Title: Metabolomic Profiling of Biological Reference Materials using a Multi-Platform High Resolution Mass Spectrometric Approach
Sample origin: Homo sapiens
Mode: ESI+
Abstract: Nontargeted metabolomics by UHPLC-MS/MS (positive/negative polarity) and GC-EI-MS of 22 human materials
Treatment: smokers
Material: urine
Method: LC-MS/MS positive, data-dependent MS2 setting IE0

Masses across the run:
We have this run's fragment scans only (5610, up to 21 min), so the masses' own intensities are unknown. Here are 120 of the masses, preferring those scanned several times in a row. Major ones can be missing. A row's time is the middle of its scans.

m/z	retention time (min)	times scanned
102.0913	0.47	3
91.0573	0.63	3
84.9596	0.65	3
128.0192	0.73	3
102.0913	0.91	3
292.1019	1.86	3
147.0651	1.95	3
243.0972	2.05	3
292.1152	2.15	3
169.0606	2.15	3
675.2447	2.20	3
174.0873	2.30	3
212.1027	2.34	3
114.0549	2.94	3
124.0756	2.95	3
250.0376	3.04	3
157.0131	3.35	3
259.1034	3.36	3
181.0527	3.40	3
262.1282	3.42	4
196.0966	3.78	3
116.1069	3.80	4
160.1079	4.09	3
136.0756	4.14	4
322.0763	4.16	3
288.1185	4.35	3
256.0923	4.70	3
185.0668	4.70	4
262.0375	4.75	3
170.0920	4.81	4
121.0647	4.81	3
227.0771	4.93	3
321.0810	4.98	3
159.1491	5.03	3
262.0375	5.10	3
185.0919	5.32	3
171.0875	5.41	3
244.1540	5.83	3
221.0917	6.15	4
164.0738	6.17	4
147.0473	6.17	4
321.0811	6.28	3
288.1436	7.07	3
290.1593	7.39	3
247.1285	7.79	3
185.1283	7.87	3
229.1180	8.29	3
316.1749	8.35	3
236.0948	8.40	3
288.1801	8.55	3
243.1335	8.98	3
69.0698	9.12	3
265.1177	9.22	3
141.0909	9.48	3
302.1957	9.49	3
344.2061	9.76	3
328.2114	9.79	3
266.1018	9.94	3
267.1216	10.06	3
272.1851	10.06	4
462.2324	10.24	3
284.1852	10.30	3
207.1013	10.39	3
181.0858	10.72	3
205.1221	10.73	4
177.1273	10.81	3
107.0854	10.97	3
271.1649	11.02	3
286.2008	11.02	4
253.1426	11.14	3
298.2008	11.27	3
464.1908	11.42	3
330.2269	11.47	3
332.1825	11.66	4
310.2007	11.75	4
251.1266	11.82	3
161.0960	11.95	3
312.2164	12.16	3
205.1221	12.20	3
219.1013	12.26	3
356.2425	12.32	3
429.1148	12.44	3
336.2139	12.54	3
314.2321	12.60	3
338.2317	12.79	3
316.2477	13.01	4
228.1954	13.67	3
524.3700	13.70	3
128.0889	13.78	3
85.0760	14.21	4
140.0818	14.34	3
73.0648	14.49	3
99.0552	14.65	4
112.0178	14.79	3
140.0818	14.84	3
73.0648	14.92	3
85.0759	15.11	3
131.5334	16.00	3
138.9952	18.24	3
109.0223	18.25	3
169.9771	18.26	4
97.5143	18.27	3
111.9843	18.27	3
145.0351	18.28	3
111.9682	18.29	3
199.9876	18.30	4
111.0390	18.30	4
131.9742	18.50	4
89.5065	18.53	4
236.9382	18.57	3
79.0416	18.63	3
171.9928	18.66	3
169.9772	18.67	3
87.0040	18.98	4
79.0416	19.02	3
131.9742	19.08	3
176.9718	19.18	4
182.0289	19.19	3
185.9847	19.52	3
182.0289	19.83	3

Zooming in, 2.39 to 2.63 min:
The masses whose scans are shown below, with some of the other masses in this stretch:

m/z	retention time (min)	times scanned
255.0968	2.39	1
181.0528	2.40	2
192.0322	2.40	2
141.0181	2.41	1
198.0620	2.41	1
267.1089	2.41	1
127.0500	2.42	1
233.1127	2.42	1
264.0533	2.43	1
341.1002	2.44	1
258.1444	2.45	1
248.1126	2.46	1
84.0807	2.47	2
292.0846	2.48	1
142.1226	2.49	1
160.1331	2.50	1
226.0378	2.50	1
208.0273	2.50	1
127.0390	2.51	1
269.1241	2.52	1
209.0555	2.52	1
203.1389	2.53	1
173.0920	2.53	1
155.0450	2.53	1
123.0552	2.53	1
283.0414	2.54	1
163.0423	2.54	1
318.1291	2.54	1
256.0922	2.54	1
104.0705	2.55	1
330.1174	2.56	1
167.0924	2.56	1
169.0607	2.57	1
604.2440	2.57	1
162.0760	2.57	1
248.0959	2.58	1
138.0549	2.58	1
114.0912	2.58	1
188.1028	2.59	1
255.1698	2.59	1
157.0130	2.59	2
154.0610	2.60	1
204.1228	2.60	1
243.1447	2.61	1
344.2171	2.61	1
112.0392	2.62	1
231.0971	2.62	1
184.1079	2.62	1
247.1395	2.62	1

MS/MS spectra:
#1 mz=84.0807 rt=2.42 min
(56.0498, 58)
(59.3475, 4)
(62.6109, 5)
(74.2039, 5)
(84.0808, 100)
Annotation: The ion is C5H10N+. A better scan would help confirm this. Estimated probability 0.98.
Annotated peaks: 56.0498 C3H6N+ loss of C2H4 | 84.0808 precursor

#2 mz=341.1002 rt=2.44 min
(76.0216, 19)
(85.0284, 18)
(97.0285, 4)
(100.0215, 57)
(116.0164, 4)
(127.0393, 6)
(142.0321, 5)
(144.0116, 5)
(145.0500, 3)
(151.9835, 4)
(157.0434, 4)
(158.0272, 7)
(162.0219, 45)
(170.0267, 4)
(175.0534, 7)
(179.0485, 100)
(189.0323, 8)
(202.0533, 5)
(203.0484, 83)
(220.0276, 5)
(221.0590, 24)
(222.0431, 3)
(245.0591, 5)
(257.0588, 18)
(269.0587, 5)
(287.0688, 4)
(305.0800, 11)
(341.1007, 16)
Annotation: C11H21N2O8S+; most likely C11H20N2O8S as [M+H]+. No structure assigned. Estimated probability 0.77.
Annotated peaks: 76.0216 C2H6NS+ | 85.0284 C4H5O2+ | 97.0285 C5H5O2+ | 100.0215 C4H6NS+ | 116.0164 C4H6NOS+ | 127.0393 C6H7O3+ | 142.0321 C6H8NOS+ | 144.0116 C5H6NO2S+ | 158.0272 C6H8NO2S+ | 162.0219 C5H8NO3S+ | 175.0534 C6H11N2O2S+ | 179.0485 C5H11N2O3S+ | 189.0323 C6H9N2O3S+ | 202.0533 C8H12NO3S+ | 203.0484 C7H11N2O3S+ | 220.0276 C7H10NO5S+ | 221.0590 C7H13N2O4S+ | 245.0591 C9H13N2O4S+ | 257.0588 C10H13N2O4S+ | 269.0587 C11H13N2O4S+ | 287.0688 C11H15N2O5S+ loss of 3 H2O | 305.0800 C11H17N2O6S+ loss of 2 H2O | 341.1007 precursor

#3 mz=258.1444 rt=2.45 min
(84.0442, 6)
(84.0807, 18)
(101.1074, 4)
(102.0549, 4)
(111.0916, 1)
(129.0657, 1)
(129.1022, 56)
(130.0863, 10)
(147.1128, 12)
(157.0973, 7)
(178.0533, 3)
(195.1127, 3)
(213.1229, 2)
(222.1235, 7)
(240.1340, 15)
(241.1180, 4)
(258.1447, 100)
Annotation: The ion is C11H20N3O4+. Estimated probability 1.00. Class: Carboxylic acids and derivatives.
Annotated peaks: 84.0442 C4H6NO+ | 84.0807 C5H10N+ | 101.1074 C5H13N2+ | 102.0549 C4H8NO2+ | 129.1022 C6H13N2O+ | 130.0863 C6H12NO2+ | 147.1128 C6H15N2O2+ | 157.0973 C7H13N2O2+ | 195.1127 C10H15N2O2+ loss of CH5NO2 | 222.1235 C11H16N3O2+ loss of 2 H2O | 240.1340 C11H18N3O3+ loss of H2O | 241.1180 C11H17N2O4+ loss of NH3 | 258.1447 precursor

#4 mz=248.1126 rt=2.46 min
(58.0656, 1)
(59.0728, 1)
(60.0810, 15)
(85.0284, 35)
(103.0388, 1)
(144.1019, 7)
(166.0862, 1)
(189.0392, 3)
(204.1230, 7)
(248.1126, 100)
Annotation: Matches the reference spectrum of Malonylcarnitine. Formula C10H17NO6, ion [M+H]+, structure C[N+](C)(C)CC(CC(=O)[O-])OC(=O)CC(=O)O.
Annotated peaks: 58.0656 C3H8N+ dimethyliminium | 60.0810 C3H10N+ protonated trimethylamine | 85.0284 C4H5O2+ acylcarnitine marker | 144.1019 C7H14NO2+ | 204.1230 C9H18NO4+ loss of CO2 | 248.1126 precursor

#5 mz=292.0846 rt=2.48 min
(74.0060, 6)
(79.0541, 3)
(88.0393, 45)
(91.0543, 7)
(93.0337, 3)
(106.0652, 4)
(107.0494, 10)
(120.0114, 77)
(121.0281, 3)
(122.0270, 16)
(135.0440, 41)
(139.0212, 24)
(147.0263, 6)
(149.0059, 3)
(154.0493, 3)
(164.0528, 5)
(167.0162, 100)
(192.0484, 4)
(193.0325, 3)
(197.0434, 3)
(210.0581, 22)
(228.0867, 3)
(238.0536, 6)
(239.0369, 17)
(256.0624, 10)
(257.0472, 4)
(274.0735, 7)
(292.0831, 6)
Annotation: [M+H]+ of C11H17NO6S; best candidate, uncertain: Hawkinsin, NC(CSC1CC(O)C=CC1(O)CC(=O)O)C(=O)O. Estimated probability 0.61.
Annotated peaks: 74.0060 C2H4NS+ | 88.0393 C3H6NO2+ | 91.0543 C7H7+ | 106.0652 C7H8N+ | 107.0494 C7H7O+ | 120.0114 C3H6NO2S+ | 122.0270 C3H8NO2S+ | 135.0440 C8H7O2+ | 139.0212 C7H7OS+ | 147.0263 C9H7S+ | 164.0528 C9H10NS+ | 167.0162 C8H7O2S+ | 192.0484 C10H10NOS+ | 210.0581 C10H12NO2S+ | 238.0536 C11H12NO3S+ loss of 3 H2O | 239.0369 C11H11O4S+ loss of 2 H2O + NH3 | 274.0735 C11H16NO5S+ loss of H2O | 292.0831 precursor
Chance of each structure for C11H17NO6S [M+H]+: Hawkinsin, NC(CSC1CC(O)C=CC1(O)CC(=O)O)C(=O)O, p=61% | other, p=39%

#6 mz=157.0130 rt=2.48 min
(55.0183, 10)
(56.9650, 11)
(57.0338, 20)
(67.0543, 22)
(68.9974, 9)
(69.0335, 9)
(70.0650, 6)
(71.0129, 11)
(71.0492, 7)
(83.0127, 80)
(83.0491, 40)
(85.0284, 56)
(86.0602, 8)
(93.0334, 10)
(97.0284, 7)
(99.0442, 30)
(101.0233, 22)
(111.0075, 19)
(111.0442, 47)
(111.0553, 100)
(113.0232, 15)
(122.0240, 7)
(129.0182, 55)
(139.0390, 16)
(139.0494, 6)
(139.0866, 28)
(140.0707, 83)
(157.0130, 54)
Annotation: Ion formula probably C6H5O5+.

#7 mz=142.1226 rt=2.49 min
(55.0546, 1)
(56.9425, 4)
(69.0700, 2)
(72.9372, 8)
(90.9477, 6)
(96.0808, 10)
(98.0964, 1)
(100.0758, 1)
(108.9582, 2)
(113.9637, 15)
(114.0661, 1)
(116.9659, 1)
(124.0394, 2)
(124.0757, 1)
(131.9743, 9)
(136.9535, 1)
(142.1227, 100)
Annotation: The ion is C8H16NO+. A better scan would help confirm this.

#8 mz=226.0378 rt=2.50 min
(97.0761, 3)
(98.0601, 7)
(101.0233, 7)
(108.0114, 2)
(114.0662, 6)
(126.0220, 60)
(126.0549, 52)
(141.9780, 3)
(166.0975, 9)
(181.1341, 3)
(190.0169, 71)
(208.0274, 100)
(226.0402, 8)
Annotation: [M+H]+ of C6H11NO6S, probably succinoyltaurine, O=C(O)CCC(=O)NCCS(=O)(=O)O. Estimated probability 0.78.
Annotated peaks: 98.0601 C5H8NO+ | 101.0233 C4H5O3+ | 126.0220 C2H8NO3S+ | 126.0549 C6H8NO2+ | 190.0169 C6H8NO4S+ loss of 2 H2O | 208.0274 C6H10NO5S+ loss of H2O | 226.0402 precursor
Chance of each structure for C6H11NO6S [M+H]+: succinoyltaurine, O=C(O)CCC(=O)NCCS(=O)(=O)O, p=78% | other, p=22%

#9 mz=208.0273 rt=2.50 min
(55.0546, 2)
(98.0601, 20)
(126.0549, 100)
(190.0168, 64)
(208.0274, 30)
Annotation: Comes out with scan 8, and together they fit one molecule, C6H11NO6S, as [M+H]+ there and [M+H-H2O]+ here. That would make the ion C6H10NO5S+.
Annotated peaks: 98.0601 C5H8NO+ | 126.0549 C6H8NO2+ loss of H2O3S | 190.0168 C6H8NO4S+ loss of H2O | 208.0274 precursor

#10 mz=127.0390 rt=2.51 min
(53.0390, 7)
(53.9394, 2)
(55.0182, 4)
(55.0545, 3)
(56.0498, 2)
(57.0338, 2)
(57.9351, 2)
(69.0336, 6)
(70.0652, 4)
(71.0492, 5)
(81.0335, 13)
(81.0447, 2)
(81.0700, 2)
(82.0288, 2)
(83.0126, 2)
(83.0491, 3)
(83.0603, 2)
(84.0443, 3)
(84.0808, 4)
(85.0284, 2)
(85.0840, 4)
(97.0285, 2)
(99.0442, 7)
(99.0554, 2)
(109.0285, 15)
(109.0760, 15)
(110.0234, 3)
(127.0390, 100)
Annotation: Neutral losses: H2O to 109.0285, CO to 99.0442, CH2O2 to 81.0335, C2H2O3 to 53.0390. By mass alone: 109.0285 C6H5O2+, 99.0442 C5H7O2+, 97.0285 C5H5O2+, 85.0284 C4H5O2+, 83.0491 C5H7O+, 83.0126 C4H3O2+, 82.0288 C4H4NO+, 81.0447 C4H5N2+, 81.0335 C5H5O+, 71.0492 C4H7O+, 69.0336 C4H5O+, 57.0338 C3H5O+, 55.0545 C4H7+, 55.0182 C3H3O+, 53.0390 C4H5+.

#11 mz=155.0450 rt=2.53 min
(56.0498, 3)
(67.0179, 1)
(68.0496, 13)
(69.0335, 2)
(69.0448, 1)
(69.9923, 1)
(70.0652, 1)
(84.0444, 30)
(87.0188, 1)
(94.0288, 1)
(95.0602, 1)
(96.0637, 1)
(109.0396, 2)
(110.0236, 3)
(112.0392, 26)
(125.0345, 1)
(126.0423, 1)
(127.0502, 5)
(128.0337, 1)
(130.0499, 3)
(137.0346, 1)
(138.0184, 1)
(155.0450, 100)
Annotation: The ion is C6H7N2O3+. Estimated probability 1.00.
Annotated peaks: 56.0498 C3H6N+ loss of C3HNO3 | 67.0179 C4H3O+ loss of C2H4N2O2 | 68.0496 C4H6N+ loss of C2HNO3 | 69.0335 C4H5O+ loss of C2H2N2O2 | 84.0444 C4H6NO+ loss of C2HNO2 | 94.0288 C5H4NO+ loss of CH3NO2 | 109.0396 C5H5N2O+ loss of CH2O2 | 110.0236 C5H4NO2+ loss of CH3NO | 112.0392 C5H6NO2+ loss of HNCO | 127.0502 C5H7N2O2+ loss of CO | 128.0337 C5H6NO3+ loss of HCN | 155.0450 precursor

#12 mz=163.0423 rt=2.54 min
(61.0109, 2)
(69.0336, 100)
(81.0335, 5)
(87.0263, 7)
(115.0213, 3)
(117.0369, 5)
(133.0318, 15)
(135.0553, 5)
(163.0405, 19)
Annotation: Ion formula probably C6H11O3S+. Estimated probability 0.82.
Annotated peaks: 69.0336 C4H5O+ loss of C2H6O2S | 81.0335 C5H5O+ | 87.0263 C4H7S+ loss of C2H4O3 | 117.0369 C5H9OS+ loss of CH2O2 | 133.0318 C5H9O2S+ loss of CH2O | 163.0405 precursor

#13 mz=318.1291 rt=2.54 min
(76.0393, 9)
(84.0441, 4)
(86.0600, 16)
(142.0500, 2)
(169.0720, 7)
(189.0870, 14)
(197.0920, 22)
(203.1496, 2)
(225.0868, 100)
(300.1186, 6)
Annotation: C12H20N3O7+; most likely C12H19N3O7 as [M+H]+. No structure assigned. Estimated probability 0.93. Class: Carboxylic acids and derivatives.
Annotated peaks: 76.0393 C2H6NO2+ | 86.0600 C4H8NO+ | 189.0870 C7H13N2O4+ | 197.0920 C9H13N2O3+ | 225.0868 C10H13N2O4+ loss of C2H7NO3 | 300.1186 C12H18N3O6+ loss of H2O
Chance of each structure for C12H19N3O7 [M+H]+: NC(CCC(=O)O)C(=O)N1CCC(O)C1C(=O)NCC(=O)O (in silico), p=7% | NC(CCC(=O)O)C(=O)N1CC(O)CC1C(=O)NCC(=O)O (in silico), p=6% | other, p=87%

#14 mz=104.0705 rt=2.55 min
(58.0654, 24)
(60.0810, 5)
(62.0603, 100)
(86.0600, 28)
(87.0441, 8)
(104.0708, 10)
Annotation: [M+H]+ of C4H9NO2; best candidate, uncertain: N-(2-Hydroxyethyl)acetamide, CC(=O)NCCO. A better scan would help confirm this. Estimated probability 0.67.
Annotated peaks: 58.0654 C3H8N+ loss of CH2O2 | 60.0810 C3H10N+ loss of CO2 | 62.0603 C2H8NO+ loss of C2H2O | 86.0600 C4H8NO+ loss of H2O | 87.0441 C4H7O2+ loss of NH3 | 104.0708 precursor
Chance of each structure for C4H9NO2 [M+H]+: N-(2-Hydroxyethyl)acetamide, CC(=O)NCCO, p=67% | 2-aminoethyl Acetate, CC(=O)OCCN, p=3% | other, p=30%

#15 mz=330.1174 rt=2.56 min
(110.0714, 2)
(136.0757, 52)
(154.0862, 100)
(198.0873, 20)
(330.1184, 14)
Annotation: Neutral losses: C6H8O6 to 154.0862. By mass alone: 154.0862 C8H12NO2+, 136.0757 C8H10NO+. Often a marker: 136.0757 (tyrosine immonium); isomers are possible.

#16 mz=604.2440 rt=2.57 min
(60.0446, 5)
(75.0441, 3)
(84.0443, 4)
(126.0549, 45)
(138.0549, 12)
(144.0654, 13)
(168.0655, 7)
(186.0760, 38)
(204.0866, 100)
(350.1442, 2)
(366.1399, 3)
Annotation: The ion is C23H42NO17+. Estimated probability 0.99. Class: Organooxygen compounds.
Annotated peaks: 60.0446 C2H6NO+ | 126.0549 C6H8NO2+ | 138.0549 C7H8NO2+ | 144.0654 C6H10NO3+ | 168.0655 C8H10NO3+ | 186.0760 C8H12NO4+ | 204.0866 C8H14NO5+

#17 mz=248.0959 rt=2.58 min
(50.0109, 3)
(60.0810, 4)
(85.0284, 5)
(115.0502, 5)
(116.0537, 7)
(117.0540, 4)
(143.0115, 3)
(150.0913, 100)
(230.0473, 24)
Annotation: By mass alone: 85.0284 C4H5O2+.

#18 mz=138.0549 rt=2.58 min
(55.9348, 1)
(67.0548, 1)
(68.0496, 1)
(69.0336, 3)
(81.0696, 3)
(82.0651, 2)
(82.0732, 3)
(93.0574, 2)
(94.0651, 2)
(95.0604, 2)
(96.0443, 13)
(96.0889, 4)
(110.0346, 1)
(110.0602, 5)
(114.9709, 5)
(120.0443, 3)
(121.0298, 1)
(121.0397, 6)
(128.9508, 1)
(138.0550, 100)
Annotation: The ion is C7H8NO2+. Estimated probability 1.00.
Annotated peaks: 67.0548 C5H7+ loss of C2HNO2 | 68.0496 C4H6N+ loss of C3H2O2 | 69.0336 C4H5O+ loss of C3H3NO | 82.0651 C5H8N+ loss of C2O2 | 93.0574 C6H7N+• | 94.0651 C6H8N+ loss of CO2 | 96.0443 C5H6NO+ loss of C2H2O | 110.0602 C6H8NO+ loss of CO | 120.0443 C7H6NO+ loss of H2O | 138.0550 precursor

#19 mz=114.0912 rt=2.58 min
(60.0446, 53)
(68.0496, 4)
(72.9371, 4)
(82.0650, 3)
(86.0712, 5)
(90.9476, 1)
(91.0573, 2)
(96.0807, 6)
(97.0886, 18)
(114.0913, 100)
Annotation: The ion is C6H12NO+. Estimated probability 0.96.
Annotated peaks: 60.0446 C2H6NO+ loss of C4H6 | 68.0496 C4H6N+ loss of C2H6O | 82.0650 C5H8N+ loss of CH4O | 96.0807 C6H10N+ loss of H2O | 114.0913 precursor

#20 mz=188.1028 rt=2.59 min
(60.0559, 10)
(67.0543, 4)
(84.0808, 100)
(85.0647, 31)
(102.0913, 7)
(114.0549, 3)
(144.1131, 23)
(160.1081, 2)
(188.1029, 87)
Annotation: C7H14N3O3+; most likely C7H13N3O3 as [M+H]+. No structure assigned. Estimated probability 0.85.
Annotated peaks: 67.0543 C5H7+ | 84.0808 C5H10N+ | 85.0647 C5H9O+ | 102.0913 C5H12NO+ loss of C2H2N2O2 | 144.1131 C6H14N3O+ loss of CO2 | 188.1029 precursor
Chance of each structure for C7H13N3O3 [M+H]+: 6-(diaminomethylideneamino)-2-oxohexanoic acid, NC(N)=NCCCCC(=O)C(=O)O, p=37% | 5-guanidino-3-methyl-2-oxopentanoic acid, CC(CCNC(=N)N)C(=O)C(=O)O, p=10% | other, p=53%

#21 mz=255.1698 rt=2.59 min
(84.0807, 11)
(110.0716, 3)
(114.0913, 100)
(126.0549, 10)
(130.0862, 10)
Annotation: Ion formula probably C13H23N2O3+. This ion alone may not settle the call. Estimated probability 0.62.
Annotated peaks: 84.0807 C5H10N+ | 114.0913 C6H12NO+ | 126.0549 C6H8NO2+ | 130.0862 C6H12NO2+

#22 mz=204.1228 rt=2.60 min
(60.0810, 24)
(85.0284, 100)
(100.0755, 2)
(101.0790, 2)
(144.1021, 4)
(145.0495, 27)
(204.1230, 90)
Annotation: The ion is C9H18NO4+. Estimated probability 1.00. Class: Carboxylic acids and derivatives. Possibly formed in the source.
Annotated peaks: 60.0810 C3H10N+ | 85.0284 C4H5O2+ | 145.0495 C6H9O4+ loss of C3H9N | 204.1230 precursor

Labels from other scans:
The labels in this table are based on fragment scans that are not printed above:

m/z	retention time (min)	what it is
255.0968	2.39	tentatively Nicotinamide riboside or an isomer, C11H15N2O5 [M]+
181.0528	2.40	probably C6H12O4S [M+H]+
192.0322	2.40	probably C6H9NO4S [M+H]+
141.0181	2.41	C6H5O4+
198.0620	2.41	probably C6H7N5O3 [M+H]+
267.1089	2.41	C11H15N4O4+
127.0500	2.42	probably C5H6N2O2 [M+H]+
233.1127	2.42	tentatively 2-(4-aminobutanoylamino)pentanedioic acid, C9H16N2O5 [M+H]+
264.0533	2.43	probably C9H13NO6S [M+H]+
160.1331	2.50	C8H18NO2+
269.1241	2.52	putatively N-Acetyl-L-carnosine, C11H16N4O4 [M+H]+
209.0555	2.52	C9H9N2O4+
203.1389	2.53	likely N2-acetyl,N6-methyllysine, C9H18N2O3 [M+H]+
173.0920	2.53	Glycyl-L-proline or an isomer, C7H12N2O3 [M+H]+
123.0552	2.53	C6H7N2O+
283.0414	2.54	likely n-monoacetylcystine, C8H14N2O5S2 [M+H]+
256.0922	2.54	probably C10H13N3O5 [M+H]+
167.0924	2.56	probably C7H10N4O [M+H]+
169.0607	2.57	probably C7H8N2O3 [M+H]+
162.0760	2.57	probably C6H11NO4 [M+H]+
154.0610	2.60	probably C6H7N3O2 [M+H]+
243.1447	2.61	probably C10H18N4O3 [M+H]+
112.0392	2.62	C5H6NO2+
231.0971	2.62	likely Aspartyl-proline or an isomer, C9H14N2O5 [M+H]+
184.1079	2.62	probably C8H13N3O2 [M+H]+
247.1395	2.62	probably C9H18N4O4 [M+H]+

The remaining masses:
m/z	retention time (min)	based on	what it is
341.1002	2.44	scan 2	probably C11H20N2O8S [M+H]+
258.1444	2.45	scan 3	C11H20N3O4+
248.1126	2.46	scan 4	putatively Malonylcarnitine, C10H17NO6 [M+H]+
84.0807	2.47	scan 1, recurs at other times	probably C5H10N+ (perhaps background, or a peak's tail)
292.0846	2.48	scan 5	tentatively Hawkinsin, C11H17NO6S [M+H]+
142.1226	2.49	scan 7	probably C8H16NO+
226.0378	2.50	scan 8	likely succinoyltaurine, C6H11NO6S [M+H]+
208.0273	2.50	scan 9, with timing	probably [M+H-H2O]+ of the molecule that gives 226.0378 (likely succinoyltaurine)
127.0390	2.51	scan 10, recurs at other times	unknown (perhaps background, or a peak's tail)
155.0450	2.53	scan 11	C6H7N2O3+
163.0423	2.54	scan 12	tentatively C6H11O3S+
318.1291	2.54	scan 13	probably C12H19N3O7 [M+H]+
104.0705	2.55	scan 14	tentatively N-(2-Hydroxyethyl)acetamide, C4H9NO2 [M+H]+
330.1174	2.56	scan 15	unknown
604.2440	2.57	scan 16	C23H42NO17+
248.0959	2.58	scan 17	unknown
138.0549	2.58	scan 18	C7H8NO2+
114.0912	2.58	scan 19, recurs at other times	C6H12NO+ (perhaps background, or a peak's tail)
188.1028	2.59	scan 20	probably C7H13N3O3 [M+H]+
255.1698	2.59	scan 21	tentatively C13H23N2O3+
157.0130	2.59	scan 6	tentatively C6H5O5+
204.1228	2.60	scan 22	C9H18NO4+
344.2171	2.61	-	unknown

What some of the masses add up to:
- At 2.50 min, 2 masses probably come from one molecule, likely succinoyltaurine (C6H11NO6S): 226.0378 [M+H]+ and 208.0273 [M+H-H2O]+.